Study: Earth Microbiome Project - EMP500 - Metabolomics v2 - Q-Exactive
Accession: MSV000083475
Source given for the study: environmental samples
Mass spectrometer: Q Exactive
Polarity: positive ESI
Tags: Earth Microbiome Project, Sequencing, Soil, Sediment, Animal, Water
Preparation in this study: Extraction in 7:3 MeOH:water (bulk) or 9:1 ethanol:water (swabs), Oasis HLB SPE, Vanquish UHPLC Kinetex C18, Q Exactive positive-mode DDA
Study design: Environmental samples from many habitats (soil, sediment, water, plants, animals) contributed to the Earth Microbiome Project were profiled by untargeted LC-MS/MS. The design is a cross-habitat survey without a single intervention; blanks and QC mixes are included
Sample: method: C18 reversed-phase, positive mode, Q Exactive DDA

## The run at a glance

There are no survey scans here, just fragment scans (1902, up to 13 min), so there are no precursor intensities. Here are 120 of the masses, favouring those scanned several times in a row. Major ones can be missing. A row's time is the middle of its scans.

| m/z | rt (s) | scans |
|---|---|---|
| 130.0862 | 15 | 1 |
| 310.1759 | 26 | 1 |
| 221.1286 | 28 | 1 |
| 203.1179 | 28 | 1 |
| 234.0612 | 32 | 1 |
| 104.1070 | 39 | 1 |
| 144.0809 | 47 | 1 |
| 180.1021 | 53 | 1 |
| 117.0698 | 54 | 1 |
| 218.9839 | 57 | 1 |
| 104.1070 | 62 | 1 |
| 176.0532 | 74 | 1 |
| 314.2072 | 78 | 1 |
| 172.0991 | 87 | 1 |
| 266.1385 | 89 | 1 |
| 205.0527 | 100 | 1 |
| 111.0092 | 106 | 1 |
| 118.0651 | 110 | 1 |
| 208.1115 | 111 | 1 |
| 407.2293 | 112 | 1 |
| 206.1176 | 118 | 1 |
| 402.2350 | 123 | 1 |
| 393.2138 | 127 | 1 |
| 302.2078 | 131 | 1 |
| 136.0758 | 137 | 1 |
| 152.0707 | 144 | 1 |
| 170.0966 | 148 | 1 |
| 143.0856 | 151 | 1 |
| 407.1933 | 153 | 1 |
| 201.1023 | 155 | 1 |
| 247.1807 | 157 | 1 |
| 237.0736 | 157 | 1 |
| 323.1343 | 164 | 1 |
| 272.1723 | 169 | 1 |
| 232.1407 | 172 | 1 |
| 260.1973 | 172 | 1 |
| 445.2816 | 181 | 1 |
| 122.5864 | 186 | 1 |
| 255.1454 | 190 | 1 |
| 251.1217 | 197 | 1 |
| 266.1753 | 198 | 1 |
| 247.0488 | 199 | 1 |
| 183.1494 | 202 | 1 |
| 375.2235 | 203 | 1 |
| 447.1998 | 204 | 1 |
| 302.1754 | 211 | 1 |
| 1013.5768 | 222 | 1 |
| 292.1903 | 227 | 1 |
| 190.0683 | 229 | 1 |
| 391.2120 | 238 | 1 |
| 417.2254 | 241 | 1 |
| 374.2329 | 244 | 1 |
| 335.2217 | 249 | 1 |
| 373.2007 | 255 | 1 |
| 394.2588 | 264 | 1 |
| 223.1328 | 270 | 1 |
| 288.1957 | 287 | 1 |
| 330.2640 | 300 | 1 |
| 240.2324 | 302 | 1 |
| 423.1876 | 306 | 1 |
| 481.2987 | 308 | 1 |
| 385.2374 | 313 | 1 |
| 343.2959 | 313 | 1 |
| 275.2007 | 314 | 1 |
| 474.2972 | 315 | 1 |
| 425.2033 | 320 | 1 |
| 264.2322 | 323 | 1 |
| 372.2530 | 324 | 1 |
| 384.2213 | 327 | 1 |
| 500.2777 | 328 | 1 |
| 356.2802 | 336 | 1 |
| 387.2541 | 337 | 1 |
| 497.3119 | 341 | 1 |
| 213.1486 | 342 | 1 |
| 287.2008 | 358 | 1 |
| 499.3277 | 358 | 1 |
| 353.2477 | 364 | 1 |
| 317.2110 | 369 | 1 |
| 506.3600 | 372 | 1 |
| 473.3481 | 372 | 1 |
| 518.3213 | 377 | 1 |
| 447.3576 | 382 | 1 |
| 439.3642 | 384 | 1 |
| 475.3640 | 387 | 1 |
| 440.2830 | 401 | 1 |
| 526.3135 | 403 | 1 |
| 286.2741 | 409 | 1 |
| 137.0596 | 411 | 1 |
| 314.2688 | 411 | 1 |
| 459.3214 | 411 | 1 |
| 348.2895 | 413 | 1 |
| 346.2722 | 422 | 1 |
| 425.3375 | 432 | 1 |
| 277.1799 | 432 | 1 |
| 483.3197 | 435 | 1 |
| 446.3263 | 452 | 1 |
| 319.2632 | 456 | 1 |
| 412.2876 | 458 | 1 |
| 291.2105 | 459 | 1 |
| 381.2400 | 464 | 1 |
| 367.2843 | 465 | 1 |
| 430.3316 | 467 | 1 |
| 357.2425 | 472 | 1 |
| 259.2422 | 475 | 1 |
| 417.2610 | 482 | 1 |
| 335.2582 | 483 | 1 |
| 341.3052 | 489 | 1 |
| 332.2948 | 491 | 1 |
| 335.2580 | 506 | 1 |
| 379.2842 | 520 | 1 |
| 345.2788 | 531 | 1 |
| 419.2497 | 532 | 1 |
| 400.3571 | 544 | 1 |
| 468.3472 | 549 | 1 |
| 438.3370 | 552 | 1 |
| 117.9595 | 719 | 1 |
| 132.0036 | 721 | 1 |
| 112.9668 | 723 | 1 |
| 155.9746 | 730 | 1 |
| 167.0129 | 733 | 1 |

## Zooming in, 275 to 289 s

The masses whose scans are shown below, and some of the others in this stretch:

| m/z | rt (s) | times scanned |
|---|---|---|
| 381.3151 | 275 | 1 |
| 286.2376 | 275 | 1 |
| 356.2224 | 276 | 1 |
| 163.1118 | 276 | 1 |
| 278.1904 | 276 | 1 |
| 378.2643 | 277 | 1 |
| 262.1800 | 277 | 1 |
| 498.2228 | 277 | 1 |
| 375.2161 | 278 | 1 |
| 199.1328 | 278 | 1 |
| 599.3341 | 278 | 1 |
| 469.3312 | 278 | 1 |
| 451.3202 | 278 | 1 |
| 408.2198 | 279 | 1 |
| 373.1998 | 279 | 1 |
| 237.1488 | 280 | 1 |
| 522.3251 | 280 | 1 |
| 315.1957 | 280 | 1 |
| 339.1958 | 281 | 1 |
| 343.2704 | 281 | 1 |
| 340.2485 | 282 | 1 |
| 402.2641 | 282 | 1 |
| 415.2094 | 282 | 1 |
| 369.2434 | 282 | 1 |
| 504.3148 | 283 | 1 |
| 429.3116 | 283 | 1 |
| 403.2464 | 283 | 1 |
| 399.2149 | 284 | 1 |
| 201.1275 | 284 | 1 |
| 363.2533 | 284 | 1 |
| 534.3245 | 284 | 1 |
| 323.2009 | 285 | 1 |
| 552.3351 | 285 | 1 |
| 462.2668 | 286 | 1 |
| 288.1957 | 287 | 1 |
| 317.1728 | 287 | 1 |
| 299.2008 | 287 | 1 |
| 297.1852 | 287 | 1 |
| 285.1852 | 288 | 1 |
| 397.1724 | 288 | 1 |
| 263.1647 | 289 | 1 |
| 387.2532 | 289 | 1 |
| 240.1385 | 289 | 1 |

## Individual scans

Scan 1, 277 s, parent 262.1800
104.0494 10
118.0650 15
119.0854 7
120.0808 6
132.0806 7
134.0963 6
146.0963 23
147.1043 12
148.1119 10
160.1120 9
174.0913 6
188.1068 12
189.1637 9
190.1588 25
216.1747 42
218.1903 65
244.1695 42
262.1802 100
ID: Composition C16H24NO2+; not identified further.
Peak formulas, by exact mass:
262.1802: precursor
244.1695: C16H22NO+ (loss of H2O)
218.1903: C15H24N+ (loss of CO2)
216.1747: C15H22N+ (loss of CH2O2)
190.1588: C13H20N+ (loss of C3H4O2)
189.1637: C14H21+ (loss of C2H3NO2)
188.1068: C12H14NO+ (loss of C4H10O)
174.0913: C11H12NO+ (loss of C5H12O)
160.1120: C11H14N+
148.1119: C10H14N+
147.1043: C10H13N+•
146.0963: C10H12N+
134.0963: C9H12N+
132.0806: C9H10N+
120.0808: C8H10N+
119.0854: C9H11+
118.0650: C8H8N+
104.0494: C7H6N+

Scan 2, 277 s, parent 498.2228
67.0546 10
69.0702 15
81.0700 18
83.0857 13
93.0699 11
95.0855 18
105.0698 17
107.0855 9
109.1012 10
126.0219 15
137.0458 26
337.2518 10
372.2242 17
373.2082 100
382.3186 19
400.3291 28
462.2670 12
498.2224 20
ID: Fragments with one fitting formula: 137.0458 C5H5N4O+, 109.1012 C8H13+, 107.0855 C8H11+, 105.0698 C8H9+, 95.0855 C7H11+, 93.0699 C7H9+, 83.0857 C6H11+, 81.0700 C6H9+, 69.0702 C5H9+, 67.0546 C5H7+.

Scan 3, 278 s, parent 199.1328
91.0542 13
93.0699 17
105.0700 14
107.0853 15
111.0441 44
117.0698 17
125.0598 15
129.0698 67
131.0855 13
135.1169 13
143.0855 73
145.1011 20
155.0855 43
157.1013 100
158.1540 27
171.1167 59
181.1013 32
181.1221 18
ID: Composition C11H19O3+; not identified further. A better scan would help confirm this.

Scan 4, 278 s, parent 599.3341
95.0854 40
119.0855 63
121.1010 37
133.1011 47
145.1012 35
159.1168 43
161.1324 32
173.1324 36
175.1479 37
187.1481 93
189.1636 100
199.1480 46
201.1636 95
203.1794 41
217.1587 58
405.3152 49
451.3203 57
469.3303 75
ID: Fragments with one fitting formula: 173.1324 C13H17+, 161.1324 C12H17+, 159.1168 C12H15+, 145.1012 C11H13+, 133.1011 C10H13+, 121.1010 C9H13+, 119.0855 C9H11+, 95.0854 C7H11+. Formula candidates: C31H52O9P+, score 0.44; C36H48NaO6+, score 0.13.

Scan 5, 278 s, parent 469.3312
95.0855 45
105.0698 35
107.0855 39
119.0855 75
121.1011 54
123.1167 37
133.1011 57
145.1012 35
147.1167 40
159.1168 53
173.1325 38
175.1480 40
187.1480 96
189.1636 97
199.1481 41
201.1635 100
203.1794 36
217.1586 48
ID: Composition C30H45O4+; not identified further.
Peak formulas, by exact mass:
217.1586: C15H21O+
203.1794: C15H23+
201.1635: C15H21+
199.1481: C15H19+
189.1636: C14H21+
187.1480: C14H19+
175.1480: C13H19+
173.1325: C13H17+
159.1168: C12H15+
147.1167: C11H15+
145.1012: C11H13+
133.1011: C10H13+
123.1167: C9H15+
121.1011: C9H13+
119.0855: C9H11+
107.0855: C8H11+
105.0698: C8H9+
95.0855: C7H11+

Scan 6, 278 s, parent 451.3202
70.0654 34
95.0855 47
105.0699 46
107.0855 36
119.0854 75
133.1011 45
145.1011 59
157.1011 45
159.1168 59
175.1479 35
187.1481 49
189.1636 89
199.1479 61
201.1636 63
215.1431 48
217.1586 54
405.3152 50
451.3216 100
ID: Losses from the precursor: CH2O2 to 405.3152. Fragments with one fitting formula: 159.1168 C12H15+, 157.1011 C12H13+, 145.1011 C11H13+, 133.1011 C10H13+, 119.0854 C9H11+, 107.0855 C8H11+, 105.0699 C8H9+, 95.0855 C7H11+, 70.0654 C4H8N+. Possible markers: 70.0654 (proline immonium).

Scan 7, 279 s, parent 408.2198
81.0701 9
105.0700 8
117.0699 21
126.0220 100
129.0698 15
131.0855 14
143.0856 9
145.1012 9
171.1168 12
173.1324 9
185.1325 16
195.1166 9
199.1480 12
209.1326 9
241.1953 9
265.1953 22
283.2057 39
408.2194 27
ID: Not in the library, but it fragments like FA 20:5 amide of taurine offset by -2.0157 = -H2. Likely C22H33NO4S, observed as [M+H]+. Suggests two fewer hydrogens (one more ring or double bond). The scaffold is a hypothesis.
Peak formulas, by exact mass:
408.2194: precursor
283.2057: C20H27O+
265.1953: C20H25+
241.1953: C18H25+
209.1326: C16H17+
199.1480: C15H19+
195.1166: C15H15+
185.1325: C14H17+
173.1324: C13H17+
171.1168: C13H15+
145.1012: C11H13+
143.0856: C11H11+
131.0855: C10H11+
129.0698: C10H9+
126.0220: C2H8NO3S+
117.0699: C9H9+
105.0700: C8H9+
81.0701: C6H9+

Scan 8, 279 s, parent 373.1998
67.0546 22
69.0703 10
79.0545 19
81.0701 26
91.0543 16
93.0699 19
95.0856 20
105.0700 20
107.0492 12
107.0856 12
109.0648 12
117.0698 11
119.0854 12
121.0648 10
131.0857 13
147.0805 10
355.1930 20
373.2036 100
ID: Fragments with one fitting formula: 131.0857 C10H11+, 121.0648 C8H9O+, 119.0854 C9H11+, 117.0698 C9H9+, 109.0648 C7H9O+, 107.0856 C8H11+, 107.0492 C7H7O+, 105.0700 C8H9+, 95.0856 C7H11+, 93.0699 C7H9+, 91.0543 C7H7+, 81.0701 C6H9+, 79.0545 C6H7+, 69.0703 C5H9+, 67.0546 C5H7+. Possible markers: 91.0543 (benzyl or tropylium).

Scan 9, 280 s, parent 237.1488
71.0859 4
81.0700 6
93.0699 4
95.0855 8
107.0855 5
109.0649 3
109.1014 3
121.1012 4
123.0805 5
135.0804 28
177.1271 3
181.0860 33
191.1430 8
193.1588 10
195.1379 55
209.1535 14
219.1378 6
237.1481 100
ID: Composition C14H21O3+; not identified further.
Peak formulas, by exact mass:
237.1481: precursor
219.1378: C14H19O2+ (loss of H2O)
209.1535: C13H21O2+ (loss of CO)
195.1379: C12H19O2+ (loss of C2H2O)
193.1588: C13H21O+ (loss of CO2)
191.1430: C13H19O+ (loss of CH2O2)
181.0860: C10H13O3+ (loss of C4H8)
177.1271: C12H17O+ (loss of C2H4O2)
135.0804: C9H11O+
123.0805: C8H11O+
121.1012: C9H13+
109.1014: C8H13+
109.0649: C7H9O+
107.0855: C8H11+
95.0855: C7H11+
93.0699: C7H9+
81.0700: C6H9+
71.0859: C5H11+

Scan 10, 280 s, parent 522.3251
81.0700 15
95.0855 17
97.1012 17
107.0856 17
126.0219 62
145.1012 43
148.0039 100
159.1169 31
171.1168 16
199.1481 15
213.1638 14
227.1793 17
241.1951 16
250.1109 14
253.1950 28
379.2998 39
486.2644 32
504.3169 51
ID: Likely formula C29H51NO7S ([M+H-2H2O]+, ion C29H48NO5S+). Likely class: Steroids and steroid derivatives. A better scan would help confirm this.
Peak formulas, by exact mass:
379.2998: C27H39O+
253.1950: C19H25+
250.1109: C10H20NO4S+
241.1951: C18H25+
227.1793: C17H23+
213.1638: C16H21+
199.1481: C15H19+
171.1168: C13H15+
159.1169: C12H15+
145.1012: C11H13+
126.0219: C2H8NO3S+
107.0856: C8H11+
97.1012: C7H13+
95.0855: C7H11+
81.0700: C6H9+

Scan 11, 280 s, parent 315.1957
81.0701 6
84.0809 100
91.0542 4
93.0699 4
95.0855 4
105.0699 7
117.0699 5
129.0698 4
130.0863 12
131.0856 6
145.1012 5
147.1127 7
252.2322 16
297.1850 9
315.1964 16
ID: Fragments with one fitting formula: 145.1012 C11H13+, 131.0856 C10H11+, 105.0699 C8H9+, 84.0809 C5H10N+, 81.0701 C6H9+. Possible markers: 84.0809 (lysine or pipecolate immonium).

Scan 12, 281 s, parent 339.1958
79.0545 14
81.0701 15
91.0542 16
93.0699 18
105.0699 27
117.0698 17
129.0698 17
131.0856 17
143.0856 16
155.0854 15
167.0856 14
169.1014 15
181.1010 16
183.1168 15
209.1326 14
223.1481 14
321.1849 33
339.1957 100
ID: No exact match. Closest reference: Iloprost, CC#CCC(C)C(O)C=CC1C(O)CC2CC(=CCCCC(=O)O)CC21 ([M+H-2H2O]+ 325.2162), shifted by +13.9793 (+O -H2). Ion formula C22H27O3+. The formula is firmer than the structure.
Peak formulas, by exact mass:
339.1957: precursor
321.1849: C22H25O2+ (loss of H2O)
223.1481: C17H19+
209.1326: C16H17+
183.1168: C14H15+
181.1010: C14H13+
169.1014: C13H13+
167.0856: C13H11+
155.0854: C12H11+
143.0856: C11H11+
131.0856: C10H11+
129.0698: C10H9+
117.0698: C9H9+
105.0699: C8H9+
93.0699: C7H9+
91.0542: C7H7+
81.0701: C6H9+
79.0545: C6H7+

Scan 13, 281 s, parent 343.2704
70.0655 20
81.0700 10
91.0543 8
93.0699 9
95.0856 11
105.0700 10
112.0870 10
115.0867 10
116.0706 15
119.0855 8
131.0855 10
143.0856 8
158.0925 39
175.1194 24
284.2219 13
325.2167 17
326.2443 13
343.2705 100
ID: Level 2: Arg-C11:0 | C17H34N4O3 | [M+H]+ | CCCCCCCCCCC(=O)NC(CCCNC(=N)N)C(=O)O The spectrum does not place double bonds or branches.
Peak formulas, by exact mass:
343.2705: precursor
326.2443: C17H32N3O3+ (loss of NH3)
284.2219: C16H30NO3+ (loss of CH5N3)
175.1194: C6H15N4O2+
158.0925: C6H12N3O2+
143.0856: C11H11+
131.0855: C10H11+
119.0855: C9H11+
116.0706: C5H10NO2+
115.0867: C5H11N2O+
112.0870: C5H10N3+
105.0700: C8H9+
95.0856: C7H11+
93.0699: C7H9+
91.0543: C7H7+
81.0700: C6H9+
70.0655: C4H8N+

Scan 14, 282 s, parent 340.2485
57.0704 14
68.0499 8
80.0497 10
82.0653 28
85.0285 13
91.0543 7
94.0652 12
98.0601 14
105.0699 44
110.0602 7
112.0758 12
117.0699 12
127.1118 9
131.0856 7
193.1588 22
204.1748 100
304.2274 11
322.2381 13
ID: Likely formula C19H33NO4 ([M+H]+, ion C19H34NO4+).
Peak formulas, by exact mass:
322.2381: C19H32NO3+ (loss of H2O)
304.2274: C19H30NO2+ (loss of 2 H2O)
204.1748: C14H22N+
193.1588: C13H21O+
131.0856: C10H11+
127.1118: C8H15O+
117.0699: C9H9+
112.0758: C6H10NO+
110.0602: C6H8NO+
105.0699: C8H9+
98.0601: C5H8NO+
94.0652: C6H8N+
91.0543: C7H7+
85.0285: C4H5O2+
82.0653: C5H8N+
80.0497: C5H6N+
68.0499: C4H6N+
57.0704: C4H9+
Candidates for C19H33NO4 [M+H]+, with the chance of each:
0.10 CCCCCC(O)C=CC1NCC(O)C1CC=CCCCC(=O)O
0.90 something else

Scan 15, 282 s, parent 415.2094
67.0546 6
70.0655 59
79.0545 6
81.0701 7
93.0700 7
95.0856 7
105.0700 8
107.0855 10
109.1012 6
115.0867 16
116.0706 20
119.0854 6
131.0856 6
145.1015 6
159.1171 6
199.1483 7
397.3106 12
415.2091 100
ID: Fragments with one fitting formula: 159.1171 C12H15+, 145.1015 C11H13+, 131.0856 C10H11+, 119.0854 C9H11+, 116.0706 C5H10NO2+, 115.0867 C5H11N2O+, 109.1012 C8H13+, 107.0855 C8H11+, 105.0700 C8H9+, 95.0856 C7H11+, 93.0700 C7H9+, 81.0701 C6H9+, 79.0545 C6H7+, 70.0655 C4H8N+, 67.0546 C5H7+. Possible markers: 70.0655 (proline immonium).

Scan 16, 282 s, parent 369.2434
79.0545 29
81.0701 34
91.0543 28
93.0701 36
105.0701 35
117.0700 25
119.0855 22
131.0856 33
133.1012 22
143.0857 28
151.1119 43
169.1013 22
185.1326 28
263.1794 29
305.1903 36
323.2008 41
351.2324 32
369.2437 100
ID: Composition C24H33O3+; not identified further. Likely class: Fatty Acyls.
Peak formulas, by exact mass:
369.2437: precursor
351.2324: C24H31O2+ (loss of H2O)
323.2008: C22H27O2+ (loss of C2H6O)
305.1903: C22H25O+
263.1794: C20H23+
185.1326: C14H17+
169.1013: C13H13+
151.1119: C10H15O+
143.0857: C11H11+
133.1012: C10H13+
131.0856: C10H11+
119.0855: C9H11+
117.0700: C9H9+
105.0701: C8H9+
93.0701: C7H9+
91.0543: C7H7+
81.0701: C6H9+
79.0545: C6H7+

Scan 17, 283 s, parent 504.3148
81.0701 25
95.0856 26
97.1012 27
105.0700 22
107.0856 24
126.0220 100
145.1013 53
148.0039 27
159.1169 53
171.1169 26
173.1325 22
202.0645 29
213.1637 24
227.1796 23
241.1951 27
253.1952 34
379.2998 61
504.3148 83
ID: The ion is best explained as C29H46NO4S+.
Peak formulas, by exact mass:
504.3148: precursor
379.2998: C27H39O+
253.1952: C19H25+
241.1951: C18H25+
227.1796: C17H23+
213.1637: C16H21+
202.0645: C15H8N+
173.1325: C13H17+
171.1169: C13H15+
159.1169: C12H15+
145.1013: C11H13+
126.0220: C2H8NO3S+
107.0856: C8H11+
105.0700: C8H9+
97.1012: C7H13+
95.0856: C7H11+
81.0701: C6H9+

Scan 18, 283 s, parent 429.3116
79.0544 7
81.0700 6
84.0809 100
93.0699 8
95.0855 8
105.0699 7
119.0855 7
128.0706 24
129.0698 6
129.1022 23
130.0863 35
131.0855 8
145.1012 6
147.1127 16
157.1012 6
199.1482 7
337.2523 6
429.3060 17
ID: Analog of FA 20:4 amide of lysine; mass difference -4.0313, -H4. So [M+H]+ of C26H40N2O3. Probably four fewer hydrogens (two more double bonds or rings); the site is not known. The link is tentative.
Peak formulas, by exact mass:
429.3060: precursor
199.1482: C15H19+
157.1012: C12H13+
147.1127: C6H15N2O2+
145.1012: C11H13+
131.0855: C10H11+
130.0863: C6H12NO2+
129.1022: C6H13N2O+
129.0698: C10H9+
128.0706: C6H10NO2+
119.0855: C9H11+
105.0699: C8H9+
95.0855: C7H11+
93.0699: C7H9+
84.0809: C5H10N+
81.0700: C6H9+
79.0544: C6H7+

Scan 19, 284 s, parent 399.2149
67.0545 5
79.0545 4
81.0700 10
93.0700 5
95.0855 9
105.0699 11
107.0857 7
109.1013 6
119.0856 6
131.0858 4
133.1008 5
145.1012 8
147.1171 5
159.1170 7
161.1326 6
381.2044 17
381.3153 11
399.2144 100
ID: Losses from the precursor: H2O to 381.2044. Fragments with one fitting formula: 161.1326 C12H17+, 159.1170 C12H15+, 147.1171 C11H15+, 145.1012 C11H13+, 133.1008 C10H13+, 131.0858 C10H11+, 119.0856 C9H11+, 109.1013 C8H13+, 107.0857 C8H11+, 105.0699 C8H9+, 95.0855 C7H11+, 93.0700 C7H9+, 81.0700 C6H9+, 79.0545 C6H7+, 67.0545 C5H7+.

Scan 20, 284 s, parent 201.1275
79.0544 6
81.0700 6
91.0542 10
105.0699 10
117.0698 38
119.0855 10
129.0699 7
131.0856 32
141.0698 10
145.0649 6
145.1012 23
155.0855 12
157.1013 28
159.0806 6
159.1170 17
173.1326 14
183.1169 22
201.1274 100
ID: Composition C14H17O+; not identified further.
Peak formulas, by exact mass:
201.1274: precursor
183.1169: C14H15+ (loss of H2O)
173.1326: C13H17+ (loss of CO)
159.1170: C12H15+ (loss of C2H2O)
159.0806: C11H11O+ (loss of C3H6)
157.1013: C12H13+ (loss of C2H4O)
155.0855: C12H11+ (loss of C2H6O)
145.1012: C11H13+ (loss of C3H4O)
145.0649: C10H9O+ (loss of C4H8)
141.0698: C11H9+ (loss of C3H8O)
131.0856: C10H11+ (loss of C4H6O)
129.0699: C10H9+ (loss of C4H8O)
119.0855: C9H11+ (loss of C5H6O)
117.0698: C9H9+ (loss of C5H8O)
105.0699: C8H9+ (loss of C6H8O)
91.0542: C7H7+
81.0700: C6H9+
79.0544: C6H7+

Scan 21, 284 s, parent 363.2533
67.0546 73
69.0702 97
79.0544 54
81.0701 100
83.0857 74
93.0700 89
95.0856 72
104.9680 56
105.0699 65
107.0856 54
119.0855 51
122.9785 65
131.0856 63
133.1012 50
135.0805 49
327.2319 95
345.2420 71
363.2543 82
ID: Losses from the precursor: H2O to 345.2420, 2 H2O to 327.2319. Fragments with one fitting formula: 135.0805 C9H11O+, 133.1012 C10H13+, 131.0856 C10H11+, 119.0855 C9H11+, 107.0856 C8H11+, 105.0699 C8H9+, 95.0856 C7H11+, 93.0700 C7H9+, 83.0857 C6H11+, 81.0701 C6H9+, 79.0544 C6H7+, 69.0702 C5H9+, 67.0546 C5H7+.

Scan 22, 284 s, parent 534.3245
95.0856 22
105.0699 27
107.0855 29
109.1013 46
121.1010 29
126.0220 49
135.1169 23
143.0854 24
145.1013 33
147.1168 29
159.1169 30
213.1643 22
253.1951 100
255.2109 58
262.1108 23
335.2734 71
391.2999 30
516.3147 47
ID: Formula only (level 4): ion C30H48NO5S+; adduct uncertain.
Peak formulas, by exact mass:
516.3147: C30H46NO4S+ (loss of H2O)
391.2999: C28H39O+
335.2734: C25H35+
262.1108: C11H20NO4S+
255.2109: C19H27+
253.1951: C19H25+
213.1643: C16H21+
159.1169: C12H15+
147.1168: C11H15+
145.1013: C11H13+
143.0854: C11H11+
135.1169: C10H15+
126.0220: C2H8NO3S+
121.1010: C9H13+
109.1013: C8H13+
107.0855: C8H11+
105.0699: C8H9+
95.0856: C7H11+

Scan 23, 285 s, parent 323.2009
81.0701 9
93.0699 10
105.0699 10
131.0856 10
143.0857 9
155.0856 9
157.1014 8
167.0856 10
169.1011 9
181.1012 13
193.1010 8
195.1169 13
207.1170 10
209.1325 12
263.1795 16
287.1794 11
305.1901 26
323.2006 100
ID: Composition C22H27O2+; not identified further.
Peak formulas, by exact mass:
323.2006: precursor
305.1901: C22H25O+ (loss of H2O)
287.1794: C22H23+ (loss of 2 H2O)
263.1795: C20H23+ (loss of C2H4O2)
209.1325: C16H17+
207.1170: C16H15+
195.1169: C15H15+
193.1010: C15H13+
181.1012: C14H13+
169.1011: C13H13+
167.0856: C13H11+
157.1014: C12H13+
155.0856: C12H11+
143.0857: C11H11+
131.0856: C10H11+
105.0699: C8H9+
93.0699: C7H9+
81.0701: C6H9+

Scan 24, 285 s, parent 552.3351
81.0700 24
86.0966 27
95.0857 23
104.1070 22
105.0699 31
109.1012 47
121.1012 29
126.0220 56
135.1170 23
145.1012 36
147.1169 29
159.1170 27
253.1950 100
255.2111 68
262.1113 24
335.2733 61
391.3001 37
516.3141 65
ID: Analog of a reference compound (CC(CCC(=O)NCCS(=O)(=O)O)C1CCC2C3CCC4CC(O)CCC4(C)C3CC(=O)C12C); mass difference +54.0470, +C4H6. Likely C30H49NO6S, observed as [M+H]+. The link is tentative.
Peak formulas, by exact mass:
391.3001: C28H39O+
255.2111: C19H27+
253.1950: C19H25+
159.1170: C12H15+
147.1169: C11H15+
145.1012: C11H13+
135.1170: C10H15+
126.0220: C2H8NO3S+
121.1012: C9H13+
109.1012: C8H13+
105.0699: C8H9+
95.0857: C7H11+
81.0700: C6H9+

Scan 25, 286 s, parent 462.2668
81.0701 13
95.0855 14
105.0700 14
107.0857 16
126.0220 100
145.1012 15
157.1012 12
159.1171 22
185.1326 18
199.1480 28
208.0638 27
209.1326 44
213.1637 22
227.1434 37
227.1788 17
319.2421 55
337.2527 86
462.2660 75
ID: Ion formula probably C26H40NO4S+.
Peak formulas, by exact mass:
462.2660: precursor
337.2527: C24H33O+
319.2421: C24H31+
227.1788: C17H23+
227.1434: C16H19O+
213.1637: C16H21+
209.1326: C16H17+
208.0638: C7H14NO4S+
199.1480: C15H19+
185.1326: C14H17+
159.1171: C12H15+
157.1012: C12H13+
145.1012: C11H13+
126.0220: C2H8NO3S+
107.0857: C8H11+
105.0700: C8H9+
95.0855: C7H11+
81.0701: C6H9+

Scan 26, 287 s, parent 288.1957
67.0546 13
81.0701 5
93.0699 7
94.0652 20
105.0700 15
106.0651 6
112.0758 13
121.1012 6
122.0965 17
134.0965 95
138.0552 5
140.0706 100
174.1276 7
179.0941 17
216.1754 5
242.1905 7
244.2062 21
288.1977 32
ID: Composition C18H26NO2+; not identified further.
Peak formulas, by exact mass:
288.1977: precursor
244.2062: C17H26N+ (loss of CO2)
242.1905: C17H24N+ (loss of CH2O2)
216.1754: C15H22N+ (loss of C3H4O2)
179.0941: C10H13NO2+•
174.1276: C12H16N+
140.0706: C7H10NO2+
138.0552: C7H8NO2+
134.0965: C9H12N+
122.0965: C8H12N+
121.1012: C9H13+
112.0758: C6H10NO+
106.0651: C7H8N+
105.0700: C8H9+
94.0652: C6H8N+
93.0699: C7H9+
81.0701: C6H9+
67.0546: C5H7+

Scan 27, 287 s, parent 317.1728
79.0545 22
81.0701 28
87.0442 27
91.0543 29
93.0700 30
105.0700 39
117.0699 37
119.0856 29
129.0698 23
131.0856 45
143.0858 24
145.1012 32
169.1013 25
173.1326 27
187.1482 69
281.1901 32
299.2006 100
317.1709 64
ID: Ion formula probably C17H26NaO4+.
Peak formulas, by exact mass:
317.1709: precursor
187.1482: C14H19+
173.1326: C13H17+
169.1013: C13H13+
145.1012: C11H13+
143.0858: C11H11+
131.0856: C10H11+
129.0698: C10H9+
119.0856: C9H11+
117.0699: C9H9+
105.0700: C8H9+
93.0700: C7H9+
91.0543: C7H7+
87.0442: C4H7O2+
81.0701: C6H9+
79.0545: C6H7+

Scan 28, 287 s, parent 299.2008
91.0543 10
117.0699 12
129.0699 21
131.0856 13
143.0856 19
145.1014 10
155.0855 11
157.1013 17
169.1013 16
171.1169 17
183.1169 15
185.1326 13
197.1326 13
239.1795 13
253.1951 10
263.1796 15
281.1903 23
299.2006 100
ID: Composition C20H27O2+; not identified further.
Peak formulas, by exact mass:
299.2006: precursor
281.1903: C20H25O+ (loss of H2O)
263.1796: C20H23+ (loss of 2 H2O)
253.1951: C19H25+ (loss of CH2O2)
239.1795: C18H23+ (loss of C2H4O2)
197.1326: C15H17+
185.1326: C14H17+
183.1169: C14H15+
171.1169: C13H15+
169.1013: C13H13+
157.1013: C12H13+
155.0855: C12H11+
145.1014: C11H13+
143.0856: C11H11+
131.0856: C10H11+
129.0699: C10H9+
117.0699: C9H9+
91.0543: C7H7+

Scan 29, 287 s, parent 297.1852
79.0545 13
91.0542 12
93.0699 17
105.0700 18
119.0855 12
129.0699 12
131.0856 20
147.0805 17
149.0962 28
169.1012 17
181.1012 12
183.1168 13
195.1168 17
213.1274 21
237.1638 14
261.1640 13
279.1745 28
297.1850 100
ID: Possibly a dimer of the ion at 149.0962. Losses from the precursor: H2O to 279.1745, 2 H2O to 261.1640, C2H4O2 to 237.1638. Fragments with one fitting formula: 169.1012 C13H13+, 149.0962 C10H13O+, 131.0856 C10H11+, 129.0699 C10H9+, 119.0855 C9H11+, 105.0700 C8H9+, 93.0699 C7H9+, 91.0542 C7H7+, 79.0545 C6H7+. Possible markers: 91.0542 (benzyl or tropylium).

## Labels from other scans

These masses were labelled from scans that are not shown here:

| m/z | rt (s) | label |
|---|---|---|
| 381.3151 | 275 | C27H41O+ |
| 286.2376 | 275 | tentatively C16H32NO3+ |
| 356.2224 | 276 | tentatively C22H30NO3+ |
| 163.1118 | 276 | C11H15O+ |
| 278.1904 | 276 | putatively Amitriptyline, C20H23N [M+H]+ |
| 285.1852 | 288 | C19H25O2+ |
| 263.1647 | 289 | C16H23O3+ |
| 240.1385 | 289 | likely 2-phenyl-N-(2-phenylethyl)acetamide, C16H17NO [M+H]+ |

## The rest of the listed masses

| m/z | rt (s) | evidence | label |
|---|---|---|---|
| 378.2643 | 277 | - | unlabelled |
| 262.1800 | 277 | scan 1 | C16H24NO2+ |
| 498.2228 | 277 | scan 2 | unlabelled |
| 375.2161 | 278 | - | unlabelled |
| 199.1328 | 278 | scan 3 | probably C11H19O3+ |
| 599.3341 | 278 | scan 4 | unlabelled |
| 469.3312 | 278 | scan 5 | C30H45O4+ |
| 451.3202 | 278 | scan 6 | unlabelled |
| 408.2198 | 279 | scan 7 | probably C22H33NO4S [M+H]+ |
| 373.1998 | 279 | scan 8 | unlabelled |
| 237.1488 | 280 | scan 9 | C14H21O3+ |
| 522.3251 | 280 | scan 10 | probably C29H51NO7S [M+H-2H2O]+ |
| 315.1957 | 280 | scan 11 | unlabelled |
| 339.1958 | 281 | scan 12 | C22H27O3+ |
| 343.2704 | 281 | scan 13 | putatively Arg-C11:0 or an isomer, C17H34N4O3 [M+H]+ |
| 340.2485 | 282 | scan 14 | probably C19H33NO4 [M+H]+ |
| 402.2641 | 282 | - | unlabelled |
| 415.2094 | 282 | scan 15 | unlabelled |
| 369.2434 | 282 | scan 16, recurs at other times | C24H33O3+ (perhaps background, or a peak's tail) |
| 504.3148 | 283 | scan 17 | C29H46NO4S+ |
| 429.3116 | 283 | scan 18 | probably C26H40N2O3 [M+H]+ |
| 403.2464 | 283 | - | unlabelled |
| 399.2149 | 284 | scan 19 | unlabelled |
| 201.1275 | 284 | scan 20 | C14H17O+ |
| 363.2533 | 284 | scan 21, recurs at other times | unlabelled (perhaps background, or a peak's tail) |
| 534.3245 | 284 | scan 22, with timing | probably [M+H-H2O]+ of the molecule that gives 552.3351 (C30H49NO6S) |
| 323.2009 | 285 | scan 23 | C22H27O2+ |
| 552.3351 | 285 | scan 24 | probably C30H49NO6S [M+H]+ |
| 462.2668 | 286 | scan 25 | tentatively C26H40NO4S+ |
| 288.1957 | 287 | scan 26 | C18H26NO2+ |
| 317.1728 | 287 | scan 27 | tentatively C17H26NaO4+ |
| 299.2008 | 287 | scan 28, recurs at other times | C20H27O2+ (perhaps background, or a peak's tail) |
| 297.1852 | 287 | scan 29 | unlabelled |
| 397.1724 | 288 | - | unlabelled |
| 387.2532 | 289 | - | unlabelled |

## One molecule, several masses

- At 285 s, 2 masses probably come from one molecule, C30H49NO6S: 552.3351 [M+H]+ and 534.3245 [M+H-H2O]+.